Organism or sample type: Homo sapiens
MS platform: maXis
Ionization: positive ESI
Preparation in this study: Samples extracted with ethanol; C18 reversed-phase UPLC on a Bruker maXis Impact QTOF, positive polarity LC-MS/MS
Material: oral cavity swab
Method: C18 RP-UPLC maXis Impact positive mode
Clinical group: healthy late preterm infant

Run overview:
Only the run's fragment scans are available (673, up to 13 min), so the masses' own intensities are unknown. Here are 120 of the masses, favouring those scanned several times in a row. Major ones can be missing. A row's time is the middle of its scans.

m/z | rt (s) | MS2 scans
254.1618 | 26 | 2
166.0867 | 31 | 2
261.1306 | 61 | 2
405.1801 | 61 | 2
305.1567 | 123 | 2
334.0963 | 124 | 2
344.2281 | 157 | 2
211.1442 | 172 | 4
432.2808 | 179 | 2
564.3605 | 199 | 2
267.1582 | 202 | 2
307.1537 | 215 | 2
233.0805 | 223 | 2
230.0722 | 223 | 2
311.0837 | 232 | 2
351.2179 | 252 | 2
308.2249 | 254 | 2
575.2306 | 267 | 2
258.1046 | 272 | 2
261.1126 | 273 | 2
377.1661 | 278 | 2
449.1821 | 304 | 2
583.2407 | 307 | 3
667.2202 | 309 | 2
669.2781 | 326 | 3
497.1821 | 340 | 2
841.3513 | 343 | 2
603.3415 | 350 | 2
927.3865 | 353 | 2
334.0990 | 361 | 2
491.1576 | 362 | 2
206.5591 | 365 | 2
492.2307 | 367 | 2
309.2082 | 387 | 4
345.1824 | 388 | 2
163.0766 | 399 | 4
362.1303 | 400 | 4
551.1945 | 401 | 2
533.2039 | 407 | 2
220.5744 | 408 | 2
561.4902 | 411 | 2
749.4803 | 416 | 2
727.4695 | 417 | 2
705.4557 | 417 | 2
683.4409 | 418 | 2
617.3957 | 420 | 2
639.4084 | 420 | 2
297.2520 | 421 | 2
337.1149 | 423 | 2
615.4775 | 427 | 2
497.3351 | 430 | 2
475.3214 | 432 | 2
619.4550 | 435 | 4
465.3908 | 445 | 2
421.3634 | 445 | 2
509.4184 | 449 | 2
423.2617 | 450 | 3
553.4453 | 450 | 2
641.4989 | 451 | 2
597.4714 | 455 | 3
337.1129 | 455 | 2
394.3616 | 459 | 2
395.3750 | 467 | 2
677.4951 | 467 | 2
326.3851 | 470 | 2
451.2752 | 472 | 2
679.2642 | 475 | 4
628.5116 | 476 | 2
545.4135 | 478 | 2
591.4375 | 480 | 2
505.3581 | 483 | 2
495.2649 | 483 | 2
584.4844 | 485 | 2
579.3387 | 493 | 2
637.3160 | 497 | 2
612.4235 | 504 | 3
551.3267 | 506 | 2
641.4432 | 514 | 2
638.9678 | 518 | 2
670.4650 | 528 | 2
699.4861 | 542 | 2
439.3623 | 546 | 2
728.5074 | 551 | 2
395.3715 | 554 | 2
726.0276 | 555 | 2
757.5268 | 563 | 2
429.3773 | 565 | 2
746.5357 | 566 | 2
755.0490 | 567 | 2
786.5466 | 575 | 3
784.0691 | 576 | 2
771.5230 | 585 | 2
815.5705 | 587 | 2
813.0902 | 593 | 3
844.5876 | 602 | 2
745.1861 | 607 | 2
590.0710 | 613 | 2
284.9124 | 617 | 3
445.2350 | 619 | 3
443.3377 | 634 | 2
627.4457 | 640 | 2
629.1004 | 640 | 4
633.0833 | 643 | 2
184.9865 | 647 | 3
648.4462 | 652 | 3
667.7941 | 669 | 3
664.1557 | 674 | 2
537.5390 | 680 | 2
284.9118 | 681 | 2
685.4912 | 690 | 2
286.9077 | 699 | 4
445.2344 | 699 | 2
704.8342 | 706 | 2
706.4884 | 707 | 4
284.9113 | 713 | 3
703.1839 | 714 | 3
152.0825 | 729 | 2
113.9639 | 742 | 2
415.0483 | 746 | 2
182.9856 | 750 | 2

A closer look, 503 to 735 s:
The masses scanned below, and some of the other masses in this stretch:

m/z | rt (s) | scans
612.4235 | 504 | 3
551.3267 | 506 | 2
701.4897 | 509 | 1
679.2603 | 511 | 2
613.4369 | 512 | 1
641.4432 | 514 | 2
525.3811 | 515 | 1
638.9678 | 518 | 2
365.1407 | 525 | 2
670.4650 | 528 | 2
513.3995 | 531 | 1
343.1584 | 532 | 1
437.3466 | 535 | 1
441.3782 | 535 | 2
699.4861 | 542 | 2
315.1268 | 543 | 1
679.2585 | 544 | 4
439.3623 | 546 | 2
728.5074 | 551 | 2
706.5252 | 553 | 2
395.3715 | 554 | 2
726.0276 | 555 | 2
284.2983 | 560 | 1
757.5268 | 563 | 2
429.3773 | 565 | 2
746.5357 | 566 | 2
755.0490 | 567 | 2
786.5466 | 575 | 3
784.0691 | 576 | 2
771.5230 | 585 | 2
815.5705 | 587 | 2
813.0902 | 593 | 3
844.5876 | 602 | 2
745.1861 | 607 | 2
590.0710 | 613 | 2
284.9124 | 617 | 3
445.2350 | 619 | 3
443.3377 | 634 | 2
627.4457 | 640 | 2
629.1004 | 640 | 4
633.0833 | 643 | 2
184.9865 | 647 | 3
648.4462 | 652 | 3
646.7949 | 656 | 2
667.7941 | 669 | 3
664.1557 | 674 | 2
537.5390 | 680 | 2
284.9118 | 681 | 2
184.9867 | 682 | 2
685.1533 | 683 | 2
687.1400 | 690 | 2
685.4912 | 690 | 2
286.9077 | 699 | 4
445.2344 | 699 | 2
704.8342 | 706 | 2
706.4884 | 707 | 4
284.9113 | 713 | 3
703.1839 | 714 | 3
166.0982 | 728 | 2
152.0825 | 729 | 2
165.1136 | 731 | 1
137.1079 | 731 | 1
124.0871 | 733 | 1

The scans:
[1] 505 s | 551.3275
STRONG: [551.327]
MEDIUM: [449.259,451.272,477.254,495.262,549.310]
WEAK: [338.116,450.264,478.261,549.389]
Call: Ion C33H44FN2O4+, likely [M+H]+ of C33H43FN2O4; structure open. A better scan would help confirm this.
Assigned peaks:
  551.327 C33H44FN2O4+ (precursor)
  495.262 C29H36FN2O4+
  477.254 C29H34FN2O3+
Candidates for C33H43FN2O4 [M+H]+, with the chance of each:
  27% Cc1nc2c(cc(C3CCC(C)(C)CC3)n2C)c(-c2cc(F)c3c(c2C)CCCO3)c1C(OC(C)(C)C)C(=O)O
  73% not listed

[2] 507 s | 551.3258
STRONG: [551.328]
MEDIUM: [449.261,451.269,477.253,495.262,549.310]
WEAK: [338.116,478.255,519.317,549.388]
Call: Ion C33H44FN2O4+, likely [M+H]+ of C33H43FN2O4; structure open. A better scan would help confirm this.
Assigned peaks:
  551.328 C33H44FN2O4+ (precursor)
  477.253 C29H34FN2O3+
Candidates for C33H43FN2O4 [M+H]+, with the chance of each:
  27% Cc1nc2c(cc(C3CCC(C)(C)CC3)n2C)c(-c2cc(F)c3c(c2C)CCCO3)c1C(OC(C)(C)C)C(=O)O
  73% not listed

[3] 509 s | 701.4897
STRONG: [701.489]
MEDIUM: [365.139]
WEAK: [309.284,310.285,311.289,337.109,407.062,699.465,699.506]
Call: Best ion formula, uncertain: C36H70NaO11+. A better scan would help confirm this.

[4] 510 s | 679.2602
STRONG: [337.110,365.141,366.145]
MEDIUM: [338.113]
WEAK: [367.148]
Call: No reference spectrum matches. Tentative formulas, best first: C33H43O15+, score 0.41.

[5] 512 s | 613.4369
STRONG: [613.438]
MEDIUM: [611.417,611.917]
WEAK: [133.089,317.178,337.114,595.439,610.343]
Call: Best ion formula, uncertain: C32H62NaO9+. This ion alone may not settle the call.

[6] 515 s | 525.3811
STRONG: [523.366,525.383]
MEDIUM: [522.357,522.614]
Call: Best ion formula, uncertain: C28H54NaO7+. A better scan would help confirm this.

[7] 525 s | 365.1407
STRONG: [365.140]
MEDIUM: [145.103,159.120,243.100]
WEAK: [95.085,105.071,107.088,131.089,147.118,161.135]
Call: Best ion formula, uncertain: C22H21O5+.
Assigned peaks:
  365.140 C22H21O5+ (precursor)
  147.118 C11H15+
  145.103 C11H13+
  107.088 C8H11+
  105.071 C8H9+
  95.085 C7H11+

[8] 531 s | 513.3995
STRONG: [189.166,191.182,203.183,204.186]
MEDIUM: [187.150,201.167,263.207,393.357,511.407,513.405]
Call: Best ion formula, uncertain: C33H53O4+.

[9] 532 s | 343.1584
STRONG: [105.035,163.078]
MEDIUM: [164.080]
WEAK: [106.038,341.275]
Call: Tentatively Di(propylene glycol) dibenzoate, CC(COCC(C)OC(=O)c1ccccc1)OC(=O)c1ccccc1 or a related isomer (C20H22O5, [M+H]+). Class: Benzene and substituted derivatives. A better scan would help confirm this.
Assigned peaks:
  163.078 C10H11O2+
  105.035 C7H5O+
Candidates for C20H22O5 [M+H]+, with the chance of each:
  44% Di(propylene glycol) dibenzoate, CC(COCC(C)OC(=O)c1ccccc1)OC(=O)c1ccccc1
  20% 3-(3-benzoyloxypropoxy)propyl benzoate, O=C(OCCCOCCCOC(=O)c1ccccc1)c1ccccc1
  13% 2-(2-benzoyloxypropoxy)propyl benzoate, CC(COC(=O)c1ccccc1)OCC(C)OC(=O)c1ccccc1
  8% 3-(2-benzoyloxypropoxy)propyl benzoate, CC(COCCCOC(=O)c1ccccc1)OC(=O)c1ccccc1
  15% not listed

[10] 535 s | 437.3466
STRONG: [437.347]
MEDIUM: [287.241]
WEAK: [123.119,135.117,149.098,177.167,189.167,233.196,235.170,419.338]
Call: Composition C30H45O2+; not identified further. Class: Prenol lipids. A better scan would help confirm this.
Assigned peaks:
  437.347 C30H45O2+ (precursor)
  419.338 C30H43O+
  287.241 C20H31O+
  235.170 C15H23O2+
  189.167 C14H21+
  149.098 C10H13O+
  135.117 C10H15+
  123.119 C9H15+
Candidates for C30H44O2 [M+H]+, with the chance of each:
  5% CC1CCC2(C)CCC3(C)C(=CC(=O)C4C5(C)C=CC(=O)C(C)(C)C5CCC43C)C2C1C (in silico)
  5% CC1(C)CCC2(C)CCC3(C)C(=CC(=O)C4C5(C)C=CC(=O)C(C)(C)C5CCC43C)C2C1 (in silico)
  90% not listed

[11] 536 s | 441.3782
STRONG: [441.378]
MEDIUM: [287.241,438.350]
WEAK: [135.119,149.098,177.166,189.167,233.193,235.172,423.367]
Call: Best ion formula, uncertain: C30H49O2+. A better scan would help confirm this.
Assigned peaks:
  441.378 C30H49O2+ (precursor)
  423.367 C30H47O+
  287.241 C20H31O+
  235.172 C15H23O2+
  233.193 C16H25O+
  189.167 C14H21+
  177.166 C13H21+
  149.098 C10H13O+
  135.119 C10H15+
Candidates for C30H48O2 [M+H]+, with the chance of each:
  9% 11-oxo-alpha-amyrin, CC1CCC2(C)CCC3(C)C(=CC(=O)C4C5(C)CCC(O)C(C)(C)C5CCC43C)C2C1C
  7% 11-oxo-beta-amyrin, CC1(C)CCC2(C)CCC3(C)C(=CC(=O)C4C5(C)CCC(O)C(C)(C)C5CCC43C)C2C1
  84% not listed

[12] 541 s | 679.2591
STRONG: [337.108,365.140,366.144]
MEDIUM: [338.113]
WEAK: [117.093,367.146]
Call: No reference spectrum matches. Tentative formulas, best first: C31H44NaO15+, score 0.10.

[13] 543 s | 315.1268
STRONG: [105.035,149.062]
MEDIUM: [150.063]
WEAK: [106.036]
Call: [M+H]+ of C18H18O5; probably Diethylene glycol dibenzoate, O=C(OCCOCCOC(=O)c1ccccc1)c1ccccc1 or a near isomer.
Assigned peaks:
  149.062 C9H9O2+
  105.035 C7H5O+
Candidates for C18H18O5 [M+H]+, with the chance of each:
  45% Diethylene glycol dibenzoate, O=C(OCCOCCOC(=O)c1ccccc1)c1ccccc1
  55% not listed

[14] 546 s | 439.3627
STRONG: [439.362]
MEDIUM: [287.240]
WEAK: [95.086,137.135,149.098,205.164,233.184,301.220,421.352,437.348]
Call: Ion C30H47O2+, likely [M+H]+ of C30H46O2; structure open. Class: Prenol lipids. A better scan would help confirm this.
Assigned peaks:
  439.362 C30H47O2+ (precursor)
  421.352 C30H45O+
  301.220 C20H29O2+
  287.240 C20H31O+
  149.098 C10H13O+
  137.135 C10H17+
  95.086 C7H11+
Candidates for C30H46O2 [M+H]+, with the chance of each:
  6% CC1(CO)CCC2(C)CCC3(C)C(=CC(=O)C4C5(C)CC=CC(C)(C)C5CCC43C)C2C1
  5% CC1CCC2(C)CCC3(C)C(=CC(=O)C4C5(C)CCC(=O)C(C)(C)C5CCC43C)C2C1C
  5% Olean-12-ene-3,11-dione, CC1(C)CCC2(C)CCC3(C)C(=CC(=O)C4C5(C)CCC(=O)C(C)(C)C5CCC43C)C2C1
  84% not listed

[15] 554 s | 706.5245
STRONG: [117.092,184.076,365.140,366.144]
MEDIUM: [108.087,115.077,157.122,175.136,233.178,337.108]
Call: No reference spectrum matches. Formula: undetermined.

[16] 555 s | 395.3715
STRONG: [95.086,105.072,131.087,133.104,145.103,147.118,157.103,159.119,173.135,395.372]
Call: Best ion formula, uncertain: C29H47+. Class: Steroids and steroid derivatives. A better scan would help confirm this.
Assigned peaks:
  395.372 C29H47+ (precursor)
  173.135 C13H17+
  159.119 C12H15+
  157.103 C12H13+
  147.118 C11H15+
  145.103 C11H13+
  133.104 C10H13+
  131.087 C10H11+
  105.072 C8H9+
  95.086 C7H11+
Candidates, with the chance of each:
  15% Ikshusterol, CCC(CCC(C)C1CCC2C3C(O)C=C4CC(O)CCC4(C)C3CCC12C)C(C)C as [M+H-2H2O]+
  4% Stigmast-4-ene-3,6-diol, CCC(CCC(C)C1CCC2C3CC(O)C4=CC(O)CCC4(C)C3CCC12C)C(C)C as [M+H-2H2O]+
  3% CCC(CCC(C)C1CCC2C3C=CC4=CC=CCC4(C)C3CCC12C)C(C)C as [M+H]+
  78% not listed

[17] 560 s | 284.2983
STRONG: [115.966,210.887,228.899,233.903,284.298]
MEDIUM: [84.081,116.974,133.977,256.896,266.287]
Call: Reads as inorganic or metal-containing ion.

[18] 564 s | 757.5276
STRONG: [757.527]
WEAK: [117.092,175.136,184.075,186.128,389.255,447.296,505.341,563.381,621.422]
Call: Best ion formula, uncertain: C42H75N2NaO6P+. This ion alone may not settle the call.
Assigned peaks:
  757.527 C42H75N2NaO6P+ (precursor)
  117.092 C6H13O2+

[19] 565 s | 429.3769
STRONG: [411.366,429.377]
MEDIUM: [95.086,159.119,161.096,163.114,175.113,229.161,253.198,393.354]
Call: Tentatively CCC(CCC(C)C1CCC2C3C(=O)C=C4CC(O)CCC4(C)C3CCC12C)C(C)C or a related isomer (C29H48O2, [M+H]+). Class: Steroids and steroid derivatives.
Assigned peaks:
  429.377 C29H49O2+ (precursor)
  411.366 C29H47O+
  393.354 C29H45+
  229.161 C16H21O+
  175.113 C12H15O+
  163.114 C11H15O+
  161.096 C11H13O+
  159.119 C12H15+
  95.086 C7H11+
Candidates for C29H48O2 [M+H]+, with the chance of each:
  24% CCC(CCC(C)C1CCC2C3C(=O)C=C4CC(O)CCC4(C)C3CCC12C)C(C)C
  10% 6alpha-hydroxystigmast-4-en-3-one, CCC(CCC(C)C1CCC2C3CC(O)C4=CC(=O)CCC4(C)C3CCC12C)C(C)C
  5% CCC(CCC(C)C1CCC2C3C(C=O)=C4CC(O)CCC4(C)C3CCC12C)C(C)C
  61% not listed

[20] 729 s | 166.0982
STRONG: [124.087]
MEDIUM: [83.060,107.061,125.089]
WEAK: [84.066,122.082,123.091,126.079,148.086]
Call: Ion C8H12N3O+, likely [M+H]+ of C8H11N3O; structure open. Class: Organonitrogen compounds.
Assigned peaks:
  148.086 C8H10N3+
  124.087 C6H10N3+
  107.061 C6H7N2+
  83.060 C4H7N2+
Candidates for C8H11N3O [M+H]+, with the chance of each:
  5% N-(4,6-dimethylpyrimidin-2-yl)acetamide, CC(=O)Nc1nc(C)cc(C)n1
  5% N-(2,5-dimethylpyrimidin-4-yl)acetamide, CC(=O)Nc1nc(C)ncc1C (in silico)
  90% not listed

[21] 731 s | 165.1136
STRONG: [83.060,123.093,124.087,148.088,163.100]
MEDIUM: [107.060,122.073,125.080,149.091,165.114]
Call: Best ion formula, uncertain: C8H13N4+.
Assigned peaks:
  165.114 C8H13N4+ (precursor)
  148.088 C8H10N3+
  124.087 C6H10N3+
  123.093 C7H11N2+
  122.073 C6H8N3+
  107.060 C6H7N2+
  83.060 C4H7N2+

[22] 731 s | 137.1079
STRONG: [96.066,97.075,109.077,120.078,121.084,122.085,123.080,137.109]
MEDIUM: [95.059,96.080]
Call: Composition C8H13N2+; not identified further.
Assigned peaks:
  137.109 C8H13N2+ (precursor)
  109.077 C6H9N2+
  97.075 C5H9N2+
  96.080 C6H10N+
  95.059 C5H7N2+

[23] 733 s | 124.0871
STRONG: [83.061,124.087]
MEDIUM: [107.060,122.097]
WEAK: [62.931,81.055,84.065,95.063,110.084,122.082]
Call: Composition C6H10N3+; not identified further. Class: Diazines.
Assigned peaks:
  107.060 C6H7N2+
  95.063 C5H7N2+
  83.061 C4H7N2+

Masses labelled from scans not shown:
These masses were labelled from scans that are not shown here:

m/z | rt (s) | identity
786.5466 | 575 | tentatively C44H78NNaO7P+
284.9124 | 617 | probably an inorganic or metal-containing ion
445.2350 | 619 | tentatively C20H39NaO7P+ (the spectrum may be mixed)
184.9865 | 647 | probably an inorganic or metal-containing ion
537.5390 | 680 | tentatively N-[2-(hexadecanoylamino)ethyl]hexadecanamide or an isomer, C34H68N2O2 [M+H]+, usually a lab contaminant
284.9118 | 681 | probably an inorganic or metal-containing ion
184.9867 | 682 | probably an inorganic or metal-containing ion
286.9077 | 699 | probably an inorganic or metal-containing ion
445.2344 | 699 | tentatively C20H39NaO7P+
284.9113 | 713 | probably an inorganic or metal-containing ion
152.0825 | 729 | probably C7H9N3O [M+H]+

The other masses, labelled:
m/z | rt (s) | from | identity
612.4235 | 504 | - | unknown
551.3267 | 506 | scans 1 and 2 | probably C33H43FN2O4 [M+H]+
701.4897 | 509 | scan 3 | tentatively C36H70NaO11+
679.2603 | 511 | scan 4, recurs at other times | unknown (perhaps background, or a peak's tail)
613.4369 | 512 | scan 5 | tentatively C32H62NaO9+
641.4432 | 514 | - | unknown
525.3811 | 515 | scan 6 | tentatively C28H54NaO7+
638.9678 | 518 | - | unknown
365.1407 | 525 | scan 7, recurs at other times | tentatively C22H21O5+ (perhaps background, or a peak's tail)
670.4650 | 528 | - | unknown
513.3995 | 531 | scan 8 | tentatively C33H53O4+
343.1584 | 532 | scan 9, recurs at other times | tentatively Di(propylene glycol) dibenzoate or an isomer, C20H22O5 [M+H]+, usually a lab contaminant (perhaps background, or a peak's tail)
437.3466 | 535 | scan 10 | probably C30H45O2+
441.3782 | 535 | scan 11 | tentatively C30H49O2+
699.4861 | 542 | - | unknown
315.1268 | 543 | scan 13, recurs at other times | likely Diethylene glycol dibenzoate or an isomer, C18H18O5 [M+H]+, usually a lab contaminant (perhaps background, or a peak's tail)
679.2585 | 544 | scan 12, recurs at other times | unknown (perhaps background, or a peak's tail)
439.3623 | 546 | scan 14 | probably C30H46O2 [M+H]+
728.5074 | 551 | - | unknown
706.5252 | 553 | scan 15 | unknown
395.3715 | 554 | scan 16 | tentatively C29H47+
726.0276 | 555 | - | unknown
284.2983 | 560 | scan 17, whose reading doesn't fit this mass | unknown
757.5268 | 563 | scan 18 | tentatively C42H75N2NaO6P+
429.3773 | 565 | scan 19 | tentatively CCC(CCC(C)C1CCC2C3C(=O)C=C4CC(O)CCC4(C)C3CCC12C)C(C)C or an isomer, C29H48O2 [M+H]+
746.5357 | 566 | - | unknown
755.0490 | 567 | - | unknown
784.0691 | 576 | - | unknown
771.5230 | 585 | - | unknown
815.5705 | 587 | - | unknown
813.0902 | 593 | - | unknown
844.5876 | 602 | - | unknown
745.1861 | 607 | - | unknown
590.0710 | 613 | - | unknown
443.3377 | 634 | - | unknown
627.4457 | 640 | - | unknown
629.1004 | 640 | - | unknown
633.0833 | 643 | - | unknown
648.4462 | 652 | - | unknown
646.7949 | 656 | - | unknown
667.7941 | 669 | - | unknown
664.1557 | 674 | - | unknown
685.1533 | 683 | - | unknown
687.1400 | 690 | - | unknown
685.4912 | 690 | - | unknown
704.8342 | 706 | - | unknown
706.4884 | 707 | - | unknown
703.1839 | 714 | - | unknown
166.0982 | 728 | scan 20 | probably C8H11N3O [M+H]+
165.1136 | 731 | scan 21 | tentatively C8H13N4+
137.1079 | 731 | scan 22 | C8H13N2+
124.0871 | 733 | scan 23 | C6H10N3+